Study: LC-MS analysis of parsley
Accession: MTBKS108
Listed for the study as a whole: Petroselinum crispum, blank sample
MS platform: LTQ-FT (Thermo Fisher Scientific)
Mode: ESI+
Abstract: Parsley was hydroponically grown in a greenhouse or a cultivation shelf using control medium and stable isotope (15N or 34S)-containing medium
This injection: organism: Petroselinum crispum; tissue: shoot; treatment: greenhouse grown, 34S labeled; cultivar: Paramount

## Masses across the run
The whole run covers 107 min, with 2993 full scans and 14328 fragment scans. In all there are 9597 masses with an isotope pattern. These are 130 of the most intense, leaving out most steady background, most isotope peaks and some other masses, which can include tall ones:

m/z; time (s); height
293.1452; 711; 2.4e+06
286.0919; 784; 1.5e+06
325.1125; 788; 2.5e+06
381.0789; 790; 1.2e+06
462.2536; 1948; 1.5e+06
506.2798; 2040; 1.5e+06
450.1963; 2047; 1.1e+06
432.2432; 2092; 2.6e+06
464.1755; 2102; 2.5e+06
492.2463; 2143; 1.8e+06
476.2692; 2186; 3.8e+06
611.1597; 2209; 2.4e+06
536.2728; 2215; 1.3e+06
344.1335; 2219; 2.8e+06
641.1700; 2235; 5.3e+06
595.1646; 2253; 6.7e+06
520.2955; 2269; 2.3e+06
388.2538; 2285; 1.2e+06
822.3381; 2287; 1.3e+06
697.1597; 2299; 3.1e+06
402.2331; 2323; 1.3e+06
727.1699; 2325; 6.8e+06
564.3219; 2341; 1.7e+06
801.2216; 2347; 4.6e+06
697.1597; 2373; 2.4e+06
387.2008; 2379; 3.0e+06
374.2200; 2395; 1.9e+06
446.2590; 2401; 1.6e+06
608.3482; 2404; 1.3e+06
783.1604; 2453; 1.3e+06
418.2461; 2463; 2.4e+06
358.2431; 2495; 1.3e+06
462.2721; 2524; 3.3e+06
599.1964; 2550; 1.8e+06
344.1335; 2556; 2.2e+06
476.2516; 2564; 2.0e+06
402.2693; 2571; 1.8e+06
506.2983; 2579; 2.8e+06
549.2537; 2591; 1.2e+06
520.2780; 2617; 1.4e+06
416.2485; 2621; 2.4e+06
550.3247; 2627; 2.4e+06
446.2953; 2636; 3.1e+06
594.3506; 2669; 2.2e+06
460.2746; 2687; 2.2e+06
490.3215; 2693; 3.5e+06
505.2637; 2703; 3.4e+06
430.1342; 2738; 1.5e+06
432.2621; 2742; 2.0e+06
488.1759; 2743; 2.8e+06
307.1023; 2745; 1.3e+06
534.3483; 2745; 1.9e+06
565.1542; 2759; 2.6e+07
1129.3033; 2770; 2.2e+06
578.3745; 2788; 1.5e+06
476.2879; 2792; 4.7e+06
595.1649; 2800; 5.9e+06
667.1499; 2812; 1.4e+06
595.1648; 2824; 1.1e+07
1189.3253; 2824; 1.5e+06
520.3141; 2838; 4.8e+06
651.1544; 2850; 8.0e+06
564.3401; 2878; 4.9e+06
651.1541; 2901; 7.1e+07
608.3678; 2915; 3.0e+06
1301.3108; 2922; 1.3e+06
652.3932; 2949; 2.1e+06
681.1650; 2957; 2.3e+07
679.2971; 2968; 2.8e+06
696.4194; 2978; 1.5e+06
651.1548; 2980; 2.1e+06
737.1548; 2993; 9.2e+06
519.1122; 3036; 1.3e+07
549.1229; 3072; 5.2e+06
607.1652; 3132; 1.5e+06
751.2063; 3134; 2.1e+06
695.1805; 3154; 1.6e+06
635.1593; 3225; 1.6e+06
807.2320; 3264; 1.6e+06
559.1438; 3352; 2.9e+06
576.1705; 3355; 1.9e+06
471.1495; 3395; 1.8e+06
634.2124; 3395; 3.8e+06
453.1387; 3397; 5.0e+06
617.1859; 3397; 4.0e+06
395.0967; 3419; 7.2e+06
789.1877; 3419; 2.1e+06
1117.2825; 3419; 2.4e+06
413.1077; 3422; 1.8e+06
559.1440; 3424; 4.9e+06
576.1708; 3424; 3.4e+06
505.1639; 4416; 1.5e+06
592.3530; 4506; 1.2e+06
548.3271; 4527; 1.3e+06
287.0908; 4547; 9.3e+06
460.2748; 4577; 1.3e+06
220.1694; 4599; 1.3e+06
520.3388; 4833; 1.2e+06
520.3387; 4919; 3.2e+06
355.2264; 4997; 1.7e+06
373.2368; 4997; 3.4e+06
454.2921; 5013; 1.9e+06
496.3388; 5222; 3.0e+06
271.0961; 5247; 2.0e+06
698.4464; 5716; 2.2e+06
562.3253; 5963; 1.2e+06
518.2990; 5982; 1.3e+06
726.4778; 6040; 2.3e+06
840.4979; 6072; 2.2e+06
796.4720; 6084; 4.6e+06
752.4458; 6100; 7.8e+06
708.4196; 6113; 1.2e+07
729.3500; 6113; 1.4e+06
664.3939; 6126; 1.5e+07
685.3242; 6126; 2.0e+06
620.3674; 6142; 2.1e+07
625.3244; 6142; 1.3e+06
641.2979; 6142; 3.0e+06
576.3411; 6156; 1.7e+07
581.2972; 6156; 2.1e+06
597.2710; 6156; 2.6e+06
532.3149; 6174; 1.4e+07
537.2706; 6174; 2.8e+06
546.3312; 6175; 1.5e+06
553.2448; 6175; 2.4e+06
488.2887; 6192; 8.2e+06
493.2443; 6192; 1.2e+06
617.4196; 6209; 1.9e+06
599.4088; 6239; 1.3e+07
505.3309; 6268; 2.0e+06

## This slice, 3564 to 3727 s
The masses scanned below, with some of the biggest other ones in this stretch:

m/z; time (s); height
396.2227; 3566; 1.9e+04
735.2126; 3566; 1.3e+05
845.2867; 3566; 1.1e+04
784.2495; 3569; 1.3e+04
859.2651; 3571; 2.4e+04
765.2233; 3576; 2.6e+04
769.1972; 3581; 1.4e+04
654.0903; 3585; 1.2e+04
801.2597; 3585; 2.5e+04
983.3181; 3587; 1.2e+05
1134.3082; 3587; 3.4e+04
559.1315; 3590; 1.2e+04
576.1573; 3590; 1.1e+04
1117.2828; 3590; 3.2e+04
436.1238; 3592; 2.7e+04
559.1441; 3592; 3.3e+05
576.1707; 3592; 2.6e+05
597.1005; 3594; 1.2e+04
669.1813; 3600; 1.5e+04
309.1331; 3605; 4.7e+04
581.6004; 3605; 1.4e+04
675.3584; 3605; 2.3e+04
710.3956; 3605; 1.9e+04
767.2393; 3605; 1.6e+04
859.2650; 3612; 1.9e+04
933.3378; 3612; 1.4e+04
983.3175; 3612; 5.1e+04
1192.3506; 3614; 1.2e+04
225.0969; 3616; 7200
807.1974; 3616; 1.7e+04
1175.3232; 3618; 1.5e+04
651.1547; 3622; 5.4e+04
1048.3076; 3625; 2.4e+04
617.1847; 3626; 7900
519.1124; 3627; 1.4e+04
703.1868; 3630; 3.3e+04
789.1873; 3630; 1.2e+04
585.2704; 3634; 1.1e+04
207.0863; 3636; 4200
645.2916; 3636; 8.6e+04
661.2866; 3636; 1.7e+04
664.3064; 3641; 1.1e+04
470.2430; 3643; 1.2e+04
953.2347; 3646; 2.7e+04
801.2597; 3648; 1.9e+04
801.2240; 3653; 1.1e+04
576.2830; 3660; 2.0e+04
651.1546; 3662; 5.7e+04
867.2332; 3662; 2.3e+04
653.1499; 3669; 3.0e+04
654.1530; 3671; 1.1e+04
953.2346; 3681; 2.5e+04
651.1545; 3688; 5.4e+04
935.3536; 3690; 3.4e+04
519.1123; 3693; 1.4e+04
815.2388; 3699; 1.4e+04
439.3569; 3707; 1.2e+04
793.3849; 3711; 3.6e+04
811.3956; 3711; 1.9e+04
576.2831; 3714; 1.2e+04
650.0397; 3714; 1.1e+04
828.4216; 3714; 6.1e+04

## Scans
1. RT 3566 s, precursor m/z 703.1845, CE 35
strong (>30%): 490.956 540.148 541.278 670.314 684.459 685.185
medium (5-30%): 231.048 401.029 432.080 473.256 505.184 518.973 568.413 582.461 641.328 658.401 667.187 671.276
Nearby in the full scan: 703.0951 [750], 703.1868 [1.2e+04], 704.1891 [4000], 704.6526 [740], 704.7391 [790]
Best ion formula, uncertain: C31H36NaO17+. Much of the strong signal is not assigned to this ion.

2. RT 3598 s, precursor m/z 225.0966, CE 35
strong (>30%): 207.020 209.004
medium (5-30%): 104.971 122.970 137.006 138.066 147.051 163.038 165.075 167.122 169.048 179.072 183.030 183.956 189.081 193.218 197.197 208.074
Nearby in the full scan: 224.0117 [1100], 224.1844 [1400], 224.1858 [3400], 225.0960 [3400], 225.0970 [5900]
Precursor loses C2H4O2 to 165.075. Formula: undetermined. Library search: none.

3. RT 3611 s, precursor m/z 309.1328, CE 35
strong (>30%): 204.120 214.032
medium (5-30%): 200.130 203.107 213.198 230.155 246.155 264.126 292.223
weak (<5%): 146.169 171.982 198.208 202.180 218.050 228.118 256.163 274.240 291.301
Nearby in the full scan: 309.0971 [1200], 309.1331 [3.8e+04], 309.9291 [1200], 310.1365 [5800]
The ion is C16H21O6+. A better scan would help confirm this. Much of the strong signal is not assigned to this ion.

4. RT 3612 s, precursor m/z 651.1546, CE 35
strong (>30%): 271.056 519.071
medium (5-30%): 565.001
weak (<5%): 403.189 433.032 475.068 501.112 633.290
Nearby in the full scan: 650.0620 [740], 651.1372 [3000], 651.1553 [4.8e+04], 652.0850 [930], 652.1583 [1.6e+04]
The ion is C29H31O17+. A better scan would help confirm this.

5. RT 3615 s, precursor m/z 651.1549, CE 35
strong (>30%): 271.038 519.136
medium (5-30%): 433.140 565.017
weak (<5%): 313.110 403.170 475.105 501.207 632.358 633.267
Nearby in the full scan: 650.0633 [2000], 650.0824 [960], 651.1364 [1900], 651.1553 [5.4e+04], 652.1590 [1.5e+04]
The ion is C29H31O17+. A better scan would help confirm this.

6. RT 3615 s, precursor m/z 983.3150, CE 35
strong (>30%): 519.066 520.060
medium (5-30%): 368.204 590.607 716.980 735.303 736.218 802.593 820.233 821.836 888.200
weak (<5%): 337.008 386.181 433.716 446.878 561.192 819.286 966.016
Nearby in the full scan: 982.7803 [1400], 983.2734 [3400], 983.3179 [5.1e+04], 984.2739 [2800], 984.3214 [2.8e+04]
Best ion formula, uncertain: C46H56NaO22+.
Annotated peaks: 561.192 C26H34NaO12+

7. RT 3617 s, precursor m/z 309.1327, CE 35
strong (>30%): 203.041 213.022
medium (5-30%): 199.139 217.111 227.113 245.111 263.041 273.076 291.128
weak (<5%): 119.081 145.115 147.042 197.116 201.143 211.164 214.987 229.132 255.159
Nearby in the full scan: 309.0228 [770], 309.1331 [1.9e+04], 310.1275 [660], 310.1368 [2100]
The ion is C16H21O6+. A better scan would help confirm this. Much of the strong signal is not assigned to this ion.

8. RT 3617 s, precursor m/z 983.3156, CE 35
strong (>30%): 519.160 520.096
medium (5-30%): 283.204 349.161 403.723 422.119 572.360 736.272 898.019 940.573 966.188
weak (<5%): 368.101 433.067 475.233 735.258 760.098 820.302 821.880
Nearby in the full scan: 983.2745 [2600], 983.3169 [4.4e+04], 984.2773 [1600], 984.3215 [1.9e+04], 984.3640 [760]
Best ion formula, uncertain: C46H56NaO22+.
Annotated peaks: 735.258 C28H47O22+ | 519.160 C36H23O4+ | 475.233 C26H35O8+ | 349.161 C17H26NaO6+ | 283.204 C18H28NaO+

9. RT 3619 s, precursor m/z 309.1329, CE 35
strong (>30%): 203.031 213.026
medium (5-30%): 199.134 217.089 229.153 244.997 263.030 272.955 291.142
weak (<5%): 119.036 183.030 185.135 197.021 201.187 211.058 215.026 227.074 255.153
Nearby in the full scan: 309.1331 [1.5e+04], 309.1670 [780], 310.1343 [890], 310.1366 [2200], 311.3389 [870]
The ion is C16H21O6+. A better scan would help confirm this. Much of the strong signal is not assigned to this ion.

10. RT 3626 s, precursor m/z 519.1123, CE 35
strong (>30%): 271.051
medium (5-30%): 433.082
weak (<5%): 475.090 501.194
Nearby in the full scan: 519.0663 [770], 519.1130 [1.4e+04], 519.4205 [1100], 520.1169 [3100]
The ion is C24H23O13+. A better scan would help confirm this. Much of the strong signal is not assigned to this ion.

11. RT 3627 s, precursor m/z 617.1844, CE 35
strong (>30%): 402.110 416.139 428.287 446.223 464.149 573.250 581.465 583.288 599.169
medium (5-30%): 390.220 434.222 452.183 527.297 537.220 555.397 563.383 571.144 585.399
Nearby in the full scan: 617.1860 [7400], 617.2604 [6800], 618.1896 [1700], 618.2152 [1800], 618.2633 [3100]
Formula: undetermined. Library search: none. The spectrum may be mixed.

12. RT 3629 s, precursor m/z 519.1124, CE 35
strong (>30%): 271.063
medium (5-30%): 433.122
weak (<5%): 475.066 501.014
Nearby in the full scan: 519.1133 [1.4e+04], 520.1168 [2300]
The ion is C24H23O13+. A better scan would help confirm this. Much of the strong signal is not assigned to this ion.

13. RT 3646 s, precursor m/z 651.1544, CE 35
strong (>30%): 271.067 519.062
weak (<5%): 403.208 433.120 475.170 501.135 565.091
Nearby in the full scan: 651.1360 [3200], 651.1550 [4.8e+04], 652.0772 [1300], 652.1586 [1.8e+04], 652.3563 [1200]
The ion is C29H31O17+. A better scan would help confirm this.
Annotated peaks: 519.062 C19H19O17+ | 271.067 C8H15O10+

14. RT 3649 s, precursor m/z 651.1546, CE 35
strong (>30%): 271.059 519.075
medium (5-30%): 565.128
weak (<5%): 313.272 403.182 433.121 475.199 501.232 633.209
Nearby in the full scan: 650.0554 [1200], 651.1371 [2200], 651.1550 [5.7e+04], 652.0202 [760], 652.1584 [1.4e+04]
Best ion formula, uncertain: C29H31O17+.
Annotated peaks: 519.075 C23H19O14+ | 271.059 C15H11O5+

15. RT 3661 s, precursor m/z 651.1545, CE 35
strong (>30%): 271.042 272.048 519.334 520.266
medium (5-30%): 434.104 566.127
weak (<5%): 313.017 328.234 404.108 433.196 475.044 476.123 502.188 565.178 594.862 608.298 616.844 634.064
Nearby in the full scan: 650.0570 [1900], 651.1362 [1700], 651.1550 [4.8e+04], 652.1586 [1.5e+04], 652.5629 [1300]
The ion is C29H31O17+. A better scan would help confirm this.

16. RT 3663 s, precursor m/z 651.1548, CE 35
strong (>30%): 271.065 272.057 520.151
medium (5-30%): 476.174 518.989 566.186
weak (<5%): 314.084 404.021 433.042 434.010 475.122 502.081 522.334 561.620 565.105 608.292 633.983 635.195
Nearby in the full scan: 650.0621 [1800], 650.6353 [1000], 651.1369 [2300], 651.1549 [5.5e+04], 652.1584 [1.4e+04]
The ion is C29H31O17+. A better scan would help confirm this. Much of the strong signal is not assigned to this ion.

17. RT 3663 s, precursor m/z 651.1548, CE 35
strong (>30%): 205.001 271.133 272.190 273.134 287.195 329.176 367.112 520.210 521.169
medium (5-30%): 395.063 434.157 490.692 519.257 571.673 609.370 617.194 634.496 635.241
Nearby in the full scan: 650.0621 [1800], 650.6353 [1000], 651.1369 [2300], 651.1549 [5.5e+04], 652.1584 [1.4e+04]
The ion is C29H31O17+. A better scan would help confirm this. Much of the strong signal is not assigned to this ion.

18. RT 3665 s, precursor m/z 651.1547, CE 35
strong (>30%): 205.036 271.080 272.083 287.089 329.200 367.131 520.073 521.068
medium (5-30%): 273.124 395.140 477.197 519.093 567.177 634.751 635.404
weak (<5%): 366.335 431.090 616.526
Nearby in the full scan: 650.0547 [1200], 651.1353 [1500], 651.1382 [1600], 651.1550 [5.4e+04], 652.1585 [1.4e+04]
The ion is C29H31O17+. A better scan would help confirm this.

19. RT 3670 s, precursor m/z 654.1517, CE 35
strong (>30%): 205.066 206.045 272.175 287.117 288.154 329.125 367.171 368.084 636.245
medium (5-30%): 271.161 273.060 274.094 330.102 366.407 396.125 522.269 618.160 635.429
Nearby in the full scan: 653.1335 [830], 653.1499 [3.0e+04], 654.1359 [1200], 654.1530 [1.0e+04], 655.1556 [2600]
Tentative formulas, best first: C32H29N3NaO9S+, score 0.08. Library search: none.

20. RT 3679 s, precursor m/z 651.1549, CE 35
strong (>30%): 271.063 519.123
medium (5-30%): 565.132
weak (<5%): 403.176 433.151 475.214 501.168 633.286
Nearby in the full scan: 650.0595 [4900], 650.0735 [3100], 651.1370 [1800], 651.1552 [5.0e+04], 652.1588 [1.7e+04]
The ion is C29H31O17+. A better scan would help confirm this. Much of the strong signal is not assigned to this ion.

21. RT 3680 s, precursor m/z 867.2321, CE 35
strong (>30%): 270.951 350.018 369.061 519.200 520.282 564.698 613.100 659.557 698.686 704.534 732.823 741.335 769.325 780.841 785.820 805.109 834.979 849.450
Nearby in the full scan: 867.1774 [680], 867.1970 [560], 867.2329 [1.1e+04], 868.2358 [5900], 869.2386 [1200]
Best ion formula, uncertain: C40H44NaO20+. Much of the strong signal is not assigned to this ion.

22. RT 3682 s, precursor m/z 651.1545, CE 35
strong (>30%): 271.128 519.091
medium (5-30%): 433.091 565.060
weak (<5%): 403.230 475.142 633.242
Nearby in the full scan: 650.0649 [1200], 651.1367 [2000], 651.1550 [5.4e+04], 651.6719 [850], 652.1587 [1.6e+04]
The ion is C29H31O17+. A better scan would help confirm this. Much of the strong signal is not assigned to this ion.

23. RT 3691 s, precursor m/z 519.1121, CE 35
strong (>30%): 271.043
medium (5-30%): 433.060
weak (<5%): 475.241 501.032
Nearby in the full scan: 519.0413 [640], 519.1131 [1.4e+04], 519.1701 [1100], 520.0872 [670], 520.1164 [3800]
The ion is C24H23O13+. A better scan would help confirm this.

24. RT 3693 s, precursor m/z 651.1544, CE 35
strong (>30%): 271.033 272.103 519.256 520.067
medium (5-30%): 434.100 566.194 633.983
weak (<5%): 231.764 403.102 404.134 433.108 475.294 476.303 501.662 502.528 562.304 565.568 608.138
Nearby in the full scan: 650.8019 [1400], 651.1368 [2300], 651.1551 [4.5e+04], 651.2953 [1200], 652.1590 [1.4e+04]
The ion is C29H31O17+. A better scan would help confirm this.

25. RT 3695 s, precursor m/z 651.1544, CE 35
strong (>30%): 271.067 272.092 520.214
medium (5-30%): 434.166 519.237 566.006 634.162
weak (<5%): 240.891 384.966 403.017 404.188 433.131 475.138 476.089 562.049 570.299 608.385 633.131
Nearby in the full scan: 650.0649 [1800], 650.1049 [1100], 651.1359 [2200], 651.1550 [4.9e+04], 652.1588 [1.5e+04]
The ion is C29H31O17+. A better scan would help confirm this. Much of the strong signal is not assigned to this ion.

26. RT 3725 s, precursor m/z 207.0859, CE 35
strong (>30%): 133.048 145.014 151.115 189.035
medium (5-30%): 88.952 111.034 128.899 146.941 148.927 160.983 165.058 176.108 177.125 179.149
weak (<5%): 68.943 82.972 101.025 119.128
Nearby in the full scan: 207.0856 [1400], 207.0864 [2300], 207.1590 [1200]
The ion is C8H15O6+. A better scan would help confirm this. Much of the strong signal is not assigned to this ion. The spectrum may be mixed.

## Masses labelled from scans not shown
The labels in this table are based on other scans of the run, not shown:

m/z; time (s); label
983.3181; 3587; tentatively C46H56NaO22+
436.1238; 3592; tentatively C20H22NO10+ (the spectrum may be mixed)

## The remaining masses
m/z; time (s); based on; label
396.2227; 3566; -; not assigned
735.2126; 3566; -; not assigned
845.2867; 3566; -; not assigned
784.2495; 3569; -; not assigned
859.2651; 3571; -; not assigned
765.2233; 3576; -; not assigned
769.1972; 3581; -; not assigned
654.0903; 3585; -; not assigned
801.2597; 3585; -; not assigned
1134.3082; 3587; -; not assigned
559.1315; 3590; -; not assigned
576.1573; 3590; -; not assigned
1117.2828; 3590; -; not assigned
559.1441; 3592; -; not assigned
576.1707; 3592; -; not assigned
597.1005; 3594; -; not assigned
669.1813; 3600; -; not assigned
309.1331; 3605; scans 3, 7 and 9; probably C16H21O6+ (the spectrum may be mixed)
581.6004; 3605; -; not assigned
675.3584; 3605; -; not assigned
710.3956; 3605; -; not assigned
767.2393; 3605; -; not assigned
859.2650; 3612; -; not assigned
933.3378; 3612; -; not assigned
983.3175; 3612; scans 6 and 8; tentatively C46H56NaO22+
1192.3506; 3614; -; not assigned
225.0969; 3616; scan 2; not assigned
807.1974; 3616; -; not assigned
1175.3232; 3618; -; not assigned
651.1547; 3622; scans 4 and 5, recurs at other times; probably C29H31O17+ (perhaps background, or a peak's tail)
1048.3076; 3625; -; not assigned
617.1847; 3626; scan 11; not assigned
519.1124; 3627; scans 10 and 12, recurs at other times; probably C24H23O13+ (the spectrum may be mixed) (perhaps background, or a peak's tail)
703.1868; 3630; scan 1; tentatively C31H36NaO17+ (the spectrum may be mixed)
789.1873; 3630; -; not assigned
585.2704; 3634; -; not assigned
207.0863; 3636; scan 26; probably C8H15O6+ (the spectrum may be mixed)
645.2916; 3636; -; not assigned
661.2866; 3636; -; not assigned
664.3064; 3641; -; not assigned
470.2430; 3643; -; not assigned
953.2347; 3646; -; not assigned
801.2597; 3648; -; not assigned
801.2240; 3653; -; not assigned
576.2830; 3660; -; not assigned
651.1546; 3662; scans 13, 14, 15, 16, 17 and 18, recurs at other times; probably C29H31O17+ (perhaps background, or a peak's tail)
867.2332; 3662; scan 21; tentatively C40H44NaO20+ (the spectrum may be mixed)
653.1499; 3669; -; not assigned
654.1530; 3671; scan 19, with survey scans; probably an isotope peak of 653.1499
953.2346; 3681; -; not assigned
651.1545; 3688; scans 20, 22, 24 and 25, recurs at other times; probably C29H31O17+ (the spectrum may be mixed) (perhaps background, or a peak's tail)
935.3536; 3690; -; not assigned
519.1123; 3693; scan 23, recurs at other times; probably C24H23O13+ (perhaps background, or a peak's tail)
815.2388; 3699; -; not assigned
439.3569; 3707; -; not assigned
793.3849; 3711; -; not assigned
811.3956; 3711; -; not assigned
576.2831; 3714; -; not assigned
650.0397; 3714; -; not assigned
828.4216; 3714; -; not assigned